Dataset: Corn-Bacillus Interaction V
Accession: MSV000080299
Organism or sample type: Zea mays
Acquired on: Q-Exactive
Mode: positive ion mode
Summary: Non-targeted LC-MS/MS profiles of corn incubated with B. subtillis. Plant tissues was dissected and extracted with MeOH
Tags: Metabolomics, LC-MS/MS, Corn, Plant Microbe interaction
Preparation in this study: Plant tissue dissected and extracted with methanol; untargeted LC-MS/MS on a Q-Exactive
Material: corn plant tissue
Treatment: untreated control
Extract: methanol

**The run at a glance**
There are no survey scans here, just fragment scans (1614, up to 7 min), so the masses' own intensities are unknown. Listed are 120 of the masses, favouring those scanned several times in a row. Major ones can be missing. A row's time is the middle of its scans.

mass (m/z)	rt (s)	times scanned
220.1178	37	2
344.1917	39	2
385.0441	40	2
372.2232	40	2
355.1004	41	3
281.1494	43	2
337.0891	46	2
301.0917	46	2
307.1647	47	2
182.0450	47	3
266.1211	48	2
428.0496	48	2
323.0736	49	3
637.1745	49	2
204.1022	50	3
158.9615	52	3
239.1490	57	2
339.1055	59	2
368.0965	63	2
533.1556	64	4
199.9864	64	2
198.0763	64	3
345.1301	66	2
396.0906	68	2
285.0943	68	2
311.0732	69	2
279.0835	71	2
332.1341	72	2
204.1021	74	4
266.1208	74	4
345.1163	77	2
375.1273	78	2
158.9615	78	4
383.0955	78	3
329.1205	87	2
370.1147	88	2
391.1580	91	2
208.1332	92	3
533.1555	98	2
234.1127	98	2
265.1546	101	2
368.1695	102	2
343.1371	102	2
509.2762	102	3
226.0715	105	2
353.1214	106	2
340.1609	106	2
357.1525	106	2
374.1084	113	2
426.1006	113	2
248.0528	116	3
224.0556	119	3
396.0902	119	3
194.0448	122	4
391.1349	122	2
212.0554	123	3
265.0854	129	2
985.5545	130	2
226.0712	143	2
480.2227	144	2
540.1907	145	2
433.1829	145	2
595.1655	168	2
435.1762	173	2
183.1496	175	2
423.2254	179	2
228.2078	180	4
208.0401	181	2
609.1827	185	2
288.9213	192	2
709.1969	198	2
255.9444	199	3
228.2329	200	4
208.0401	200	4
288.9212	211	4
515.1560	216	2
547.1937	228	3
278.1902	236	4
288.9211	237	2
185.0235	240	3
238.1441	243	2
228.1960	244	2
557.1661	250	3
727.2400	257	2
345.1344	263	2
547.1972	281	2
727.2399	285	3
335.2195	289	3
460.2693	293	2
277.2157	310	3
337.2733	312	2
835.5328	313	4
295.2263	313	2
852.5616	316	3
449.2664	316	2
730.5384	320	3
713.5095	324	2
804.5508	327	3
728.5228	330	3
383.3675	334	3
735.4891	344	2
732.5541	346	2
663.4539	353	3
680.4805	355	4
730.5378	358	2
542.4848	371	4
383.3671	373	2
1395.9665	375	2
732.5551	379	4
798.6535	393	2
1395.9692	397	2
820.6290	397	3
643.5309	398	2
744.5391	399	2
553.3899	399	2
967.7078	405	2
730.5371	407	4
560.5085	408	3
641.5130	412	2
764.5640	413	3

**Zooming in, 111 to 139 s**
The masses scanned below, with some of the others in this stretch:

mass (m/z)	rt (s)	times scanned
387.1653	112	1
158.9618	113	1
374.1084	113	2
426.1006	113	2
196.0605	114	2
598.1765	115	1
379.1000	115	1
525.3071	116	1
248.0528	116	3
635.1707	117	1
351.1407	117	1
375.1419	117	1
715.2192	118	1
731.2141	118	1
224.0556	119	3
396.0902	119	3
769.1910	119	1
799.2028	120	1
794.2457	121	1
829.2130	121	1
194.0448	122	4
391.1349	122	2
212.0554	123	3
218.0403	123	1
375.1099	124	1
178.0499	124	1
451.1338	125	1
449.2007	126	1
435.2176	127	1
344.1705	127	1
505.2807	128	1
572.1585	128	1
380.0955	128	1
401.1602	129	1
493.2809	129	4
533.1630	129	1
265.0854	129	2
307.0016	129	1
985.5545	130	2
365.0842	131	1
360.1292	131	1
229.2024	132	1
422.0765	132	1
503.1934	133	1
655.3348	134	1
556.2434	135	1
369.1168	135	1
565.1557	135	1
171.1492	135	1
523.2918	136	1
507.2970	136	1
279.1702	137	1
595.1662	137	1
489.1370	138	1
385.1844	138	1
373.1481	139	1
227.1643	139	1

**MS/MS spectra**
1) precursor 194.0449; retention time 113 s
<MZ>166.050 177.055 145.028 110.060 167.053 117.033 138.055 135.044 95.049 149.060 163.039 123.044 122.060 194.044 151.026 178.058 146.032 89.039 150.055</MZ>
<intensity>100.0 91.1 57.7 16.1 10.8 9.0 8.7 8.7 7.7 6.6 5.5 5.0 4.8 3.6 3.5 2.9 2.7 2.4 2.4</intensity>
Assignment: Ion formula C9H8NO4+; adduct and structure open. May be an in-source fragment.

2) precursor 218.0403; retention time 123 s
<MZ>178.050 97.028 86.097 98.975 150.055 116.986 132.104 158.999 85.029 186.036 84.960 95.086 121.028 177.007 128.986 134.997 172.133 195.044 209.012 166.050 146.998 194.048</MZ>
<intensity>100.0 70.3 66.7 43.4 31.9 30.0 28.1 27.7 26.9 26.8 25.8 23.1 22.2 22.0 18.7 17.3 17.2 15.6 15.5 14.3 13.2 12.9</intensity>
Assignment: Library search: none. No confident formula.

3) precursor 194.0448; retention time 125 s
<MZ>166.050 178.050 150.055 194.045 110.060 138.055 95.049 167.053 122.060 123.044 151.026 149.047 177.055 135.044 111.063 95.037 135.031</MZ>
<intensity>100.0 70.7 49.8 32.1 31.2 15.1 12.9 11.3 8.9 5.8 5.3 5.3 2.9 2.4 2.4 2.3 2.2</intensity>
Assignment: Ion formula C9H8NO4+; adduct and structure open.
Peak assignments: 95.049 C6H7O+ (loss of C3HNO3) | 110.060 C6H8NO+ (loss of C3O3) | 122.060 C7H8NO+ (loss of C2O3) | 123.044 C7H7O2+ (loss of C2HNO2) | 138.055 C7H8NO2+ (loss of C2O2) | 150.055 C8H8NO2+ (loss of CO2) | 166.050 C8H8NO3+ (loss of CO) | 194.045 precursor

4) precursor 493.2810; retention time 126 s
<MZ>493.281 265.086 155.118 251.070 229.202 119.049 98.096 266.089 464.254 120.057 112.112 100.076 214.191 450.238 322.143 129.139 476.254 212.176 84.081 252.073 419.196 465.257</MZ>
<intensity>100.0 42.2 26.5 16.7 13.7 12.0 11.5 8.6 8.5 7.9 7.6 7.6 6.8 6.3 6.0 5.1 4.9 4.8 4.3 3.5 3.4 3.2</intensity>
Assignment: [M+H]+ of C28H36N4O4; a weak lead is O=C1C2c3cc(ccc3OC2c2ccc(O)cc2)C2CC(O)=NCCCN1CCCCNCCCN2 or something close to it. Class: 2-arylbenzofuran flavonoids.
Peak assignments: 84.081 C5H10N+ | 98.096 C6H12N+ | 100.076 C5H10NO+ | 112.112 C7H14N+ | 119.049 C8H7O+ | 120.057 C8H8O+• | 129.139 C7H17N2+ | 155.118 C8H15N2O+ | 212.176 C11H22N3O+ | 214.191 C11H24N3O+ | 229.202 C11H25N4O+ | 251.070 C16H11O3+ | 265.086 C17H13O3+ | 322.143 C20H20NO3+ (loss of C8H17N3O) | 419.196 C25H27N2O4+ (loss of C3H10N2) | 450.238 C26H32N3O4+ (loss of C2H5N) | 464.254 C27H34N3O4+ (loss of CH3N) | 476.254 C28H34N3O4+ (loss of NH3) | 493.281 precursor
Candidates for C28H36N4O4 [M+H]+, with the chance of each: O=C1C2c3cc(ccc3OC2c2ccc(O)cc2)C2CC(O)=NCCCN1CCCCNCCCN2, p=0.35 | O=C1CC2NCCCNCCCCN(CCCN1)C(=O)C=Cc1ccc(O)c(c1)Oc1ccc2cc1, p=0.12 | O=C1CC2NCCCNCCCCN(CCCN1)C(=O)C1c3c(cccc32)OC1c1ccc(O)cc1, p=0.11 | O=C1CC2NCCCCNCCCN(CCCN1)C(=O)C1c3cc2ccc3OC1c1ccc(O)cc1, p=0.06 | something else, p=0.36

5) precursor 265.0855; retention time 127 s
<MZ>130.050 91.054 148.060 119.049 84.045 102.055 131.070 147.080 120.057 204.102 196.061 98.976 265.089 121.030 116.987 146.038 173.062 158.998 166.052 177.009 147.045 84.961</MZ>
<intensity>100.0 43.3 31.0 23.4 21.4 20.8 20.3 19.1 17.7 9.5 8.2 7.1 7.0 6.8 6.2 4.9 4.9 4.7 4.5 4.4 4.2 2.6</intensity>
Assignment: Ion formula C17H13O3+; adduct and structure open. This scan alone may not settle the call. Some main peaks are unassigned, so the spectrum may be mixed.

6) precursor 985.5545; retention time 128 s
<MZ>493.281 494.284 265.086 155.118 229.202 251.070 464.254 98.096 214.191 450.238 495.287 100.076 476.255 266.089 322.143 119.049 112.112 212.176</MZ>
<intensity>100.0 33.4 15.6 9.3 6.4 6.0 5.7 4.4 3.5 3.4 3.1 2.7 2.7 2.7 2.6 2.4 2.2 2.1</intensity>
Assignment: Ion formula probably C56H73N8O8+.
Peak assignments: 98.096 C6H12N+ | 155.118 C8H15N2O+ | 229.202 C11H25N4O+ | 251.070 C16H11O3+

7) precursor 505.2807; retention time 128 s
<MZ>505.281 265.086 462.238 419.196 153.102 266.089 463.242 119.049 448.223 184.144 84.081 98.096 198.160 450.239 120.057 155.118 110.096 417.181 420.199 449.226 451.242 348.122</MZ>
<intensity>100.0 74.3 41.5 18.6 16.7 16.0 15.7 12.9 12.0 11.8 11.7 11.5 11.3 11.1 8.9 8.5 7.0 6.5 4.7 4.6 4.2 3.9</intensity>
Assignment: Ion formula probably C29H37N4O4+.
Peak assignments: 84.081 C5H10N+ | 98.096 C6H12N+ | 110.096 C7H12N+ | 119.049 C8H7O+ | 120.057 C8H8O+• | 153.102 C8H13N2O+ | 155.118 C8H15N2O+ | 184.144 C9H18N3O+ | 198.160 C10H20N3O+ | 265.086 C17H13O3+ | 348.122 C21H18NO4+ (loss of C8H19N3) | 417.181 C25H25N2O4+ (loss of C4H12N2) | 419.196 C25H27N2O4+ (loss of C4H10N2) | 448.223 C26H30N3O4+ (loss of C3H7N) | 450.239 C26H32N3O4+ (loss of C3H5N) | 462.238 C27H32N3O4+ (loss of C2H5N) | 505.281 precursor

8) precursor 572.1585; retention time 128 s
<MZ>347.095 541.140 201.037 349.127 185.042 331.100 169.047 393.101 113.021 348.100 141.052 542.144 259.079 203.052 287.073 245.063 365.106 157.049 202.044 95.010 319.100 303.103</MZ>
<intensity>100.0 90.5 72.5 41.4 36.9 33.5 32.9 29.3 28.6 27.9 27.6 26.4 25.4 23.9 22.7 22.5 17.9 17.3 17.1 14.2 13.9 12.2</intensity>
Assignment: Ion formula probably C22H31NNaO15+.
Peak assignments: 95.010 C3H4NaO2+ | 113.021 C3H6NaO3+ | 141.052 C5H10NaO3+ | 157.049 C7H9O4+ | 169.047 C6H10NaO4+ | 185.042 C6H10NaO5+ | 201.037 C6H10NaO6+ | 203.052 C6H12NaO6+ | 245.063 C8H14NaO7+ | 259.079 C9H16NaO7+ | 287.073 C10H16NaO8+ | 319.100 C11H20NaO9+ | 331.100 C12H20NaO9+ | 541.140 C21H28NNaO14+•

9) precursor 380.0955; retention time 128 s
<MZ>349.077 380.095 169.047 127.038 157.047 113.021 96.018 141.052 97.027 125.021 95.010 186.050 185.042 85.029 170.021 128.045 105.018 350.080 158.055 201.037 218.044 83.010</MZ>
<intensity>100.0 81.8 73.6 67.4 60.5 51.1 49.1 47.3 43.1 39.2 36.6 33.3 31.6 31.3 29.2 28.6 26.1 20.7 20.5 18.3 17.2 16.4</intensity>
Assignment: C15H19NNaO9+; most likely C15H19NO9 as [M+Na]+. No structure assigned.
Peak assignments: 83.010 C2H4NaO2+ | 85.029 C4H5O2+ | 95.010 C3H4NaO2+ | 97.027 C5H5O2+ | 105.018 C3H5O4+ | 113.021 C3H6NaO3+ | 125.021 C4H6NaO3+ | 127.038 C4H8NaO3+ | 141.052 C5H10NaO3+ | 157.047 C5H10NaO4+ | 169.047 C6H10NaO4+ | 170.021 C8H5NNaO2+ | 185.042 C6H10NaO5+ (loss of C9H9NO4) | 201.037 C6H10NaO6+ (loss of C9H9NO3) | 218.044 C9H9NNaO4+ (loss of C6H10O5) | 349.077 C14H16NNaO8+• | 380.095 precursor
Candidates for C15H19NO9 [M+Na]+, with the chance of each: CON1C(=O)C(OC2OC(CO)C(O)C(O)C2O)Oc2ccccc21, p=0.45 | something else, p=0.55

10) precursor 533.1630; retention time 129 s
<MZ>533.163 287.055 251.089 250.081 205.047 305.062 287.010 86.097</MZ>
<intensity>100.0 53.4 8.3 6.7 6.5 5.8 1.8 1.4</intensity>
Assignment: C24H30NaO12+; most likely C24H30O12 as [M+Na]+. No structure assigned.
Peak assignments: 205.047 C9H10NaO4+ | 250.081 C11H15NaO5+• | 251.089 C11H16NaO5+ | 305.062 C13H14NaO7+ | 533.163 precursor

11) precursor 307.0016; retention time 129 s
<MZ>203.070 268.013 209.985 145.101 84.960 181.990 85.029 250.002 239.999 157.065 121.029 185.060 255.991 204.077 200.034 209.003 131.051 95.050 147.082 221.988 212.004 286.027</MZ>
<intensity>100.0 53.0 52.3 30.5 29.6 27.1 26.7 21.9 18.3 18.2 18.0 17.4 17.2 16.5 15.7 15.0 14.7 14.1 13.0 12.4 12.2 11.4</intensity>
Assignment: Reads as iron adduct ion (FeC11H11N2O5+). This scan alone may not settle the call.

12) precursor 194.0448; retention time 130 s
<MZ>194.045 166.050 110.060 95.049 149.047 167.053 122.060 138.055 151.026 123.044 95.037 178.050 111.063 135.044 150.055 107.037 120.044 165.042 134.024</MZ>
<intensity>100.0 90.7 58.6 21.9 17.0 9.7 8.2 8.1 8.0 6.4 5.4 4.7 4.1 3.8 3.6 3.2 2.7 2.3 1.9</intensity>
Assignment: Ion formula C9H8NO4+; adduct and structure open.
Peak assignments: 95.049 C6H7O+ (loss of C3HNO3) | 110.060 C6H8NO+ (loss of C3O3) | 122.060 C7H8NO+ (loss of C2O3) | 123.044 C7H7O2+ (loss of C2HNO2) | 135.044 C8H7O2+ (loss of CHNO2) | 138.055 C7H8NO2+ (loss of C2O2) | 149.047 C8H7NO2+• | 166.050 C8H8NO3+ (loss of CO) | 194.045 precursor

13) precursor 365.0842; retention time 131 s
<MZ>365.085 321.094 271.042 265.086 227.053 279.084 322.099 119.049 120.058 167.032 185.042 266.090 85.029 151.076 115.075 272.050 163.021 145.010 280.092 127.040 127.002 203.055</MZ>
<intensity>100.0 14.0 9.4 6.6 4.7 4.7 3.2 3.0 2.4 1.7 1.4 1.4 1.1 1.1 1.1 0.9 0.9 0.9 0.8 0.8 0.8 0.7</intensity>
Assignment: [M+Na]+ of C15H18O9; a weak lead is O=C(O)CC(=O)OCC1OC(Oc2ccccc2)C(O)C(O)C1O or something close to it.
Peak assignments: 85.029 C4H5O2+ | 115.075 C6H11O2+ | 119.049 C8H7O+ | 120.058 C8H8O+• | 127.002 C5H3O4+ | 145.010 C3H6NaO5+ | 151.076 C9H11O2+ | 163.021 C3H8NaO6+ | 167.032 C6H8NaO4+ (loss of C9H10O5) | 185.042 C6H10NaO5+ (loss of C9H8O4) | 203.055 C8H11O6+ (loss of C7H7NaO3) | 227.053 C8H12NaO6+ (loss of C7H6O3) | 271.042 C9H12NaO8+ (loss of C6H6O) | 279.084 C12H16NaO6+ (loss of C3H2O3) | 321.094 C14H18NaO7+ (loss of CO2) | 365.085 precursor

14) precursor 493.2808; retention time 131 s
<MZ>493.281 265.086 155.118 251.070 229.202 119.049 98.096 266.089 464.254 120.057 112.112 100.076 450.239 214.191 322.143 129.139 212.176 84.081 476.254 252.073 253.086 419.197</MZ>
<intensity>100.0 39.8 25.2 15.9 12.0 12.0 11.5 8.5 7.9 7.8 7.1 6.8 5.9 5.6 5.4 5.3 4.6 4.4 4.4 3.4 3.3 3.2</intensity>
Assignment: [M+H]+ of C28H36N4O4; a weak lead is O=C1C2c3cc(ccc3OC2c2ccc(O)cc2)C2CC(O)=NCCCN1CCCCNCCCN2 or something close to it. Class: 2-arylbenzofuran flavonoids.
Peak assignments: 84.081 C5H10N+ | 98.096 C6H12N+ | 100.076 C5H10NO+ | 112.112 C7H14N+ | 119.049 C8H7O+ | 120.057 C8H8O+• | 129.139 C7H17N2+ | 155.118 C8H15N2O+ | 212.176 C11H22N3O+ | 214.191 C11H24N3O+ | 229.202 C11H25N4O+ | 251.070 C16H11O3+ | 253.086 C16H13O3+ | 265.086 C17H13O3+ | 322.143 C20H20NO3+ (loss of C8H17N3O) | 419.197 C25H27N2O4+ (loss of C3H10N2) | 450.239 C26H32N3O4+ (loss of C2H5N) | 464.254 C27H34N3O4+ (loss of CH3N) | 476.254 C28H34N3O4+ (loss of NH3) | 493.281 precursor
Candidates for C28H36N4O4 [M+H]+, with the chance of each: O=C1C2c3cc(ccc3OC2c2ccc(O)cc2)C2CC(O)=NCCCN1CCCCNCCCN2, p=0.35 | O=C1CC2NCCCNCCCCN(CCCN1)C(=O)C=Cc1ccc(O)c(c1)Oc1ccc2cc1, p=0.12 | O=C1CC2NCCCNCCCCN(CCCN1)C(=O)C1c3c(cccc32)OC1c1ccc(O)cc1, p=0.11 | O=C1CC2NCCCCNCCCN(CCCN1)C(=O)C1c3cc2ccc3OC1c1ccc(O)cc1, p=0.06 | something else, p=0.36

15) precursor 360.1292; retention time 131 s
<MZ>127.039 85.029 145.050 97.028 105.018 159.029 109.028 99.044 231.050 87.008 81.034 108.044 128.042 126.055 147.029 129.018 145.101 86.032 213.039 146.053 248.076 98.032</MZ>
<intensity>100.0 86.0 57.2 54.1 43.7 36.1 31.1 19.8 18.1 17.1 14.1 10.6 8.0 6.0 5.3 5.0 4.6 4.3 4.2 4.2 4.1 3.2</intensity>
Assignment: Elutes with scan 13, and the two masses fit one molecule, C15H18O9, as [M+Na]+ there and [M+NH4]+ here. [M+NH4]+ of C15H18O9; probably O=C(O)CC(=O)OCC1OC(Oc2ccccc2)C(O)C(O)C1O or a near isomer.
Peak assignments: 81.034 C5H5O+ | 85.029 C4H5O2+ | 87.008 C3H3O3+ | 97.028 C5H5O2+ | 99.044 C5H7O2+ | 105.018 C3H5O4+ | 109.028 C6H5O2+ | 127.039 C6H7O3+ | 129.018 C5H5O4+ | 145.050 C6H9O4+ | 145.101 C11H13+ | 147.029 C5H7O5+ | 159.029 C6H7O5+ | 213.039 C9H9O6+ (loss of C6H13NO3) | 231.050 C9H11O7+ (loss of C6H11NO2) | 248.076 C9H14NO7+ (loss of C6H8O2)

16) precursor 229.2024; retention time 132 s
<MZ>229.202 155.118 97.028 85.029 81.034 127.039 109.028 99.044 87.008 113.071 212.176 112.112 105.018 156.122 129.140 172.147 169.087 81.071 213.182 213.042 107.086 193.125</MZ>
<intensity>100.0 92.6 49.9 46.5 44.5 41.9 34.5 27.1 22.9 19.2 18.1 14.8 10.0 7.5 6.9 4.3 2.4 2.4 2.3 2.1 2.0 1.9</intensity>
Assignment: Ion formula C11H25N4O+; adduct and structure open. This scan alone may not settle the call.

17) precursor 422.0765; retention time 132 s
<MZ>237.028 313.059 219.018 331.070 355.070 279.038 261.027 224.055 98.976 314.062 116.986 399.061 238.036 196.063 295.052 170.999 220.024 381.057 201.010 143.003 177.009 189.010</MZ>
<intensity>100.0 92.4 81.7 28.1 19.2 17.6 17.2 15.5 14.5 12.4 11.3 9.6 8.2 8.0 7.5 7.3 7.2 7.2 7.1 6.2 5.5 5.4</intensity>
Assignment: Likely metal adduct ion.

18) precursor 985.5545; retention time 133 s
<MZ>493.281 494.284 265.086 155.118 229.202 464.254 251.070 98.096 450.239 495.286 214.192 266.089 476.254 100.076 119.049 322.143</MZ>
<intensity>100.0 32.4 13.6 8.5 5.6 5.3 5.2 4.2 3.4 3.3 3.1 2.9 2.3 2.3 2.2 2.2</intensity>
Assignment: Ion formula probably C56H73N8O8+.
Peak assignments: 98.096 C6H12N+ | 155.118 C8H15N2O+ | 229.202 C11H25N4O+ | 251.070 C16H11O3+

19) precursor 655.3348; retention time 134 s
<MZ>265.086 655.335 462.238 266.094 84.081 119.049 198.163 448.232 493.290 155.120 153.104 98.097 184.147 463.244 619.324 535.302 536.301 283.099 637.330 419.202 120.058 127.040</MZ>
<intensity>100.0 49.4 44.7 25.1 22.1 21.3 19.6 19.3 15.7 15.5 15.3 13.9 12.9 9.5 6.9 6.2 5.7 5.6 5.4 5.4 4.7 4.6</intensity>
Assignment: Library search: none. No confident formula. By mass alone: 98.097 C6H12N+, 84.081 C5H10N+.

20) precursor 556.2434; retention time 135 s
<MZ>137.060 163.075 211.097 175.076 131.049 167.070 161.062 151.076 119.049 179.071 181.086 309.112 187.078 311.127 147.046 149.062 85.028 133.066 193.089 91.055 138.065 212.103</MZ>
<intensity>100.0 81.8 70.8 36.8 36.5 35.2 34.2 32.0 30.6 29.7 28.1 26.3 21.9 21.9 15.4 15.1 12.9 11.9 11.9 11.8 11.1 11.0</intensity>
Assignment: C26H38NO12+; most likely C26H34O12 as [M+NH4]+. No structure assigned. This scan alone may not settle the call.
Peak assignments: 85.028 C4H5O2+ | 91.055 C7H7+ | 119.049 C8H7O+ | 131.049 C9H7O+ | 137.060 C8H9O2+ | 151.076 C9H11O2+ | 163.075 C10H11O2+ | 167.070 C9H11O3+ | 175.076 C11H11O2+ | 179.071 C10H11O3+ | 181.086 C10H13O3+ | 193.089 C14H11N+• | 211.097 C11H15O4+ | 212.103 C11H16O4+•

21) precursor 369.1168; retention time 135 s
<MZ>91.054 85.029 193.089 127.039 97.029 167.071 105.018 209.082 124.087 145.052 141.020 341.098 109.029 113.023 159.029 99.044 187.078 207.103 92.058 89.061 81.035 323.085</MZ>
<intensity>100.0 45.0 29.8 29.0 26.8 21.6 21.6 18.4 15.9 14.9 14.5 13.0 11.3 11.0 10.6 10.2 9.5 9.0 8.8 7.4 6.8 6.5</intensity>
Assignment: C17H21O9+; most likely C17H20O9 as [M+H]+. No structure assigned.
Peak assignments: 81.035 C5H5O+ | 85.029 C4H5O2+ | 89.061 C4H9O2+ | 91.054 C7H7+ | 97.029 C5H5O2+ | 99.044 C5H7O2+ | 105.018 C3H5O4+ | 109.029 C6H5O2+ | 113.023 C5H5O3+ | 127.039 C6H7O3+ | 159.029 C6H7O5+ | 167.071 C9H11O3+ | 209.082 C11H13O4+ (loss of C6H8O5)

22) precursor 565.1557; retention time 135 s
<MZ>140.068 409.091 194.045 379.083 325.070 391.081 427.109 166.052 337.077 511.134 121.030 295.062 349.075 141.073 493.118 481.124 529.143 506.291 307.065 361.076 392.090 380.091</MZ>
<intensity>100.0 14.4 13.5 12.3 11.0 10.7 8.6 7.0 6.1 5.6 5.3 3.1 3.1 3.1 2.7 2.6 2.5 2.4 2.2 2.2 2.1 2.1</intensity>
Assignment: Ion formula C26H29O14+; adduct and structure open. This scan alone may not settle the call. Some main peaks are unassigned, so the spectrum may be mixed.

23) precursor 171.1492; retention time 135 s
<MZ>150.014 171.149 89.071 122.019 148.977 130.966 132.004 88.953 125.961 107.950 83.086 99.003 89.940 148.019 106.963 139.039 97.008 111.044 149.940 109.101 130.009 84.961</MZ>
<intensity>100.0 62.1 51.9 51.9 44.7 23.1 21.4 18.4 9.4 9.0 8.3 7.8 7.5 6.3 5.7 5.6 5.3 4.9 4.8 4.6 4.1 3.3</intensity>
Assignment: Ion formula probably C9H19N2O+. Another ion of the same compound would help confirm this. Some main peaks are unassigned, so the spectrum may be mixed.

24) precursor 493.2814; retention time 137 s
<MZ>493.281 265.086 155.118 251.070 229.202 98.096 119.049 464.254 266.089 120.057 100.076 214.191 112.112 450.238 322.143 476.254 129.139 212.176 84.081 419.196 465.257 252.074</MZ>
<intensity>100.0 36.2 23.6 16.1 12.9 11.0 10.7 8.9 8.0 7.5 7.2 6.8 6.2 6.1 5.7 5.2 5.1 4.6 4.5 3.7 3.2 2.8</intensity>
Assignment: [M+H]+ of C28H36N4O4; a weak lead is O=C1C2c3cc(ccc3OC2c2ccc(O)cc2)C2CC(O)=NCCCN1CCCCNCCCN2 or something close to it. Class: 2-arylbenzofuran flavonoids.
Peak assignments: 84.081 C5H10N+ | 98.096 C6H12N+ | 100.076 C5H10NO+ | 112.112 C7H14N+ | 119.049 C8H7O+ | 120.057 C8H8O+• | 129.139 C7H17N2+ | 155.118 C8H15N2O+ | 212.176 C11H22N3O+ | 214.191 C11H24N3O+ | 229.202 C11H25N4O+ | 251.070 C16H11O3+ | 265.086 C17H13O3+ | 322.143 C20H20NO3+ (loss of C8H17N3O) | 419.196 C25H27N2O4+ (loss of C3H10N2) | 450.238 C26H32N3O4+ (loss of C2H5N) | 464.254 C27H34N3O4+ (loss of CH3N) | 476.254 C28H34N3O4+ (loss of NH3) | 493.281 precursor
Candidates for C28H36N4O4 [M+H]+, with the chance of each: O=C1C2c3cc(ccc3OC2c2ccc(O)cc2)C2CC(O)=NCCCN1CCCCNCCCN2, p=0.35 | O=C1CC2NCCCNCCCCN(CCCN1)C(=O)C=Cc1ccc(O)c(c1)Oc1ccc2cc1, p=0.12 | O=C1CC2NCCCNCCCCN(CCCN1)C(=O)C1c3c(cccc32)OC1c1ccc(O)cc1, p=0.11 | O=C1CC2NCCCCNCCCN(CCCN1)C(=O)C1c3cc2ccc3OC1c1ccc(O)cc1, p=0.06 | something else, p=0.36

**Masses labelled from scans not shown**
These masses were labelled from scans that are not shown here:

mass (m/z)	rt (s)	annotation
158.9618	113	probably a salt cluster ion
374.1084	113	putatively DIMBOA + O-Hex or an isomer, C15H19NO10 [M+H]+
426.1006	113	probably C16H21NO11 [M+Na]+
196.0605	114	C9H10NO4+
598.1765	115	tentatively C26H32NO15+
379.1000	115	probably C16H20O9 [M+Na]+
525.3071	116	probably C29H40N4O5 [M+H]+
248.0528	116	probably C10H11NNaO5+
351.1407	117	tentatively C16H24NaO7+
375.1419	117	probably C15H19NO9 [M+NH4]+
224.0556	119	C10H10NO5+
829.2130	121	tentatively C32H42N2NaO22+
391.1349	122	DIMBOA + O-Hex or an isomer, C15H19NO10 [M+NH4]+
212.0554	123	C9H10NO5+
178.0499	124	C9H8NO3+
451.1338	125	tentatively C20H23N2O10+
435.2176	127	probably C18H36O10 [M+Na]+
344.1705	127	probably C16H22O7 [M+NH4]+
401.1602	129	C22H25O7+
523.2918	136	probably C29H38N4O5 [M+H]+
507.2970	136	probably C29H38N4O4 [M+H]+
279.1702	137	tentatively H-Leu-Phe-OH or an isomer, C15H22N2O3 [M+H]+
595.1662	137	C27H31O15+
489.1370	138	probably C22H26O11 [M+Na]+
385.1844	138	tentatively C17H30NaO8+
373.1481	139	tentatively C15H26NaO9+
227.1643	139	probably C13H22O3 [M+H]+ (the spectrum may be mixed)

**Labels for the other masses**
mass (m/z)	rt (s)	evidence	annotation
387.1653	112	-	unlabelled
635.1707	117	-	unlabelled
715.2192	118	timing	probably [2M+H]+ of the molecule that gives 375.1419 (C15H19NO9)
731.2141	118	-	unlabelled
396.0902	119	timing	probably [M+Na]+ of the molecule that gives 391.1349 (DIMBOA + O-Hex or an isomer)
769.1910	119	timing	probably [2M+Na]+ of the molecule that gives 391.1349 (DIMBOA + O-Hex or an isomer)
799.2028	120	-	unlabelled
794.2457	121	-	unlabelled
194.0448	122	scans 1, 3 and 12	probably C9H8NO4+
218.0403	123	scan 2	unlabelled
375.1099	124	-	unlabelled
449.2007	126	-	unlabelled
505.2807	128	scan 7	tentatively C29H37N4O4+
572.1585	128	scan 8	tentatively C22H31NNaO15+
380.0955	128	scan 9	probably C15H19NO9 [M+Na]+
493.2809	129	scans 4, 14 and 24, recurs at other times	tentatively O=C1C2c3cc(ccc3OC2c2ccc(O)cc2)C2CC(O)=NCCCN1CCCCNCCCN2 or an isomer, C28H36N4O4 [M+H]+ (perhaps background, or a peak's tail)
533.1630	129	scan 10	probably C24H30O12 [M+Na]+
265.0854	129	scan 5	probably C17H13O3+ (the spectrum may be mixed)
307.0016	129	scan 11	probably an iron adduct ion
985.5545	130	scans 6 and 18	tentatively C56H73N8O8+
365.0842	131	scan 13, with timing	probably [M+Na]+ of the molecule that gives 360.1292 (likely O=C(O)CC(=O)OCC1OC(Oc2ccccc2)C(O)C(O)C1O or an isomer)
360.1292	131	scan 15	likely O=C(O)CC(=O)OCC1OC(Oc2ccccc2)C(O)C(O)C1O or an isomer, C15H18O9 [M+NH4]+
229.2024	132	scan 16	probably C11H25N4O+
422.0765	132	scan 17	probably a metal adduct ion
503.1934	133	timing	probably [M+H-2H2O]+ of the molecule that gives 556.2434 (C26H34O12)
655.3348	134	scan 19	unlabelled
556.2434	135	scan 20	probably C26H34O12 [M+NH4]+
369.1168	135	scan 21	probably C17H20O9 [M+H]+
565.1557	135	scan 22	probably C26H29O14+ (the spectrum may be mixed)
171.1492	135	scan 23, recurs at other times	tentatively C9H19N2O+ (the spectrum may be mixed) (perhaps background, or a peak's tail)

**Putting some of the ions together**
- At 117 s, 2 masses probably come from one molecule, C15H19NO9: 375.1419 [M+NH4]+ and 715.2192 [2M+H]+.
- At 122 s, 3 masses probably come from one molecule, DIMBOA + O-Hex or an isomer (C15H19NO10): 391.1349 [M+NH4]+, 396.0902 [M+Na]+ and 769.1910 [2M+Na]+.
- At 131 s, 2 masses probably come from one molecule, likely O=C(O)CC(=O)OCC1OC(Oc2ccccc2)C(O)C(O)C1O or an isomer (C15H18O9): 360.1292 [M+NH4]+ and 365.0842 [M+Na]+.
- At 135 s, 2 masses probably come from one molecule, C26H34O12: 556.2434 [M+NH4]+ and 503.1934 [M+H-2H2O]+.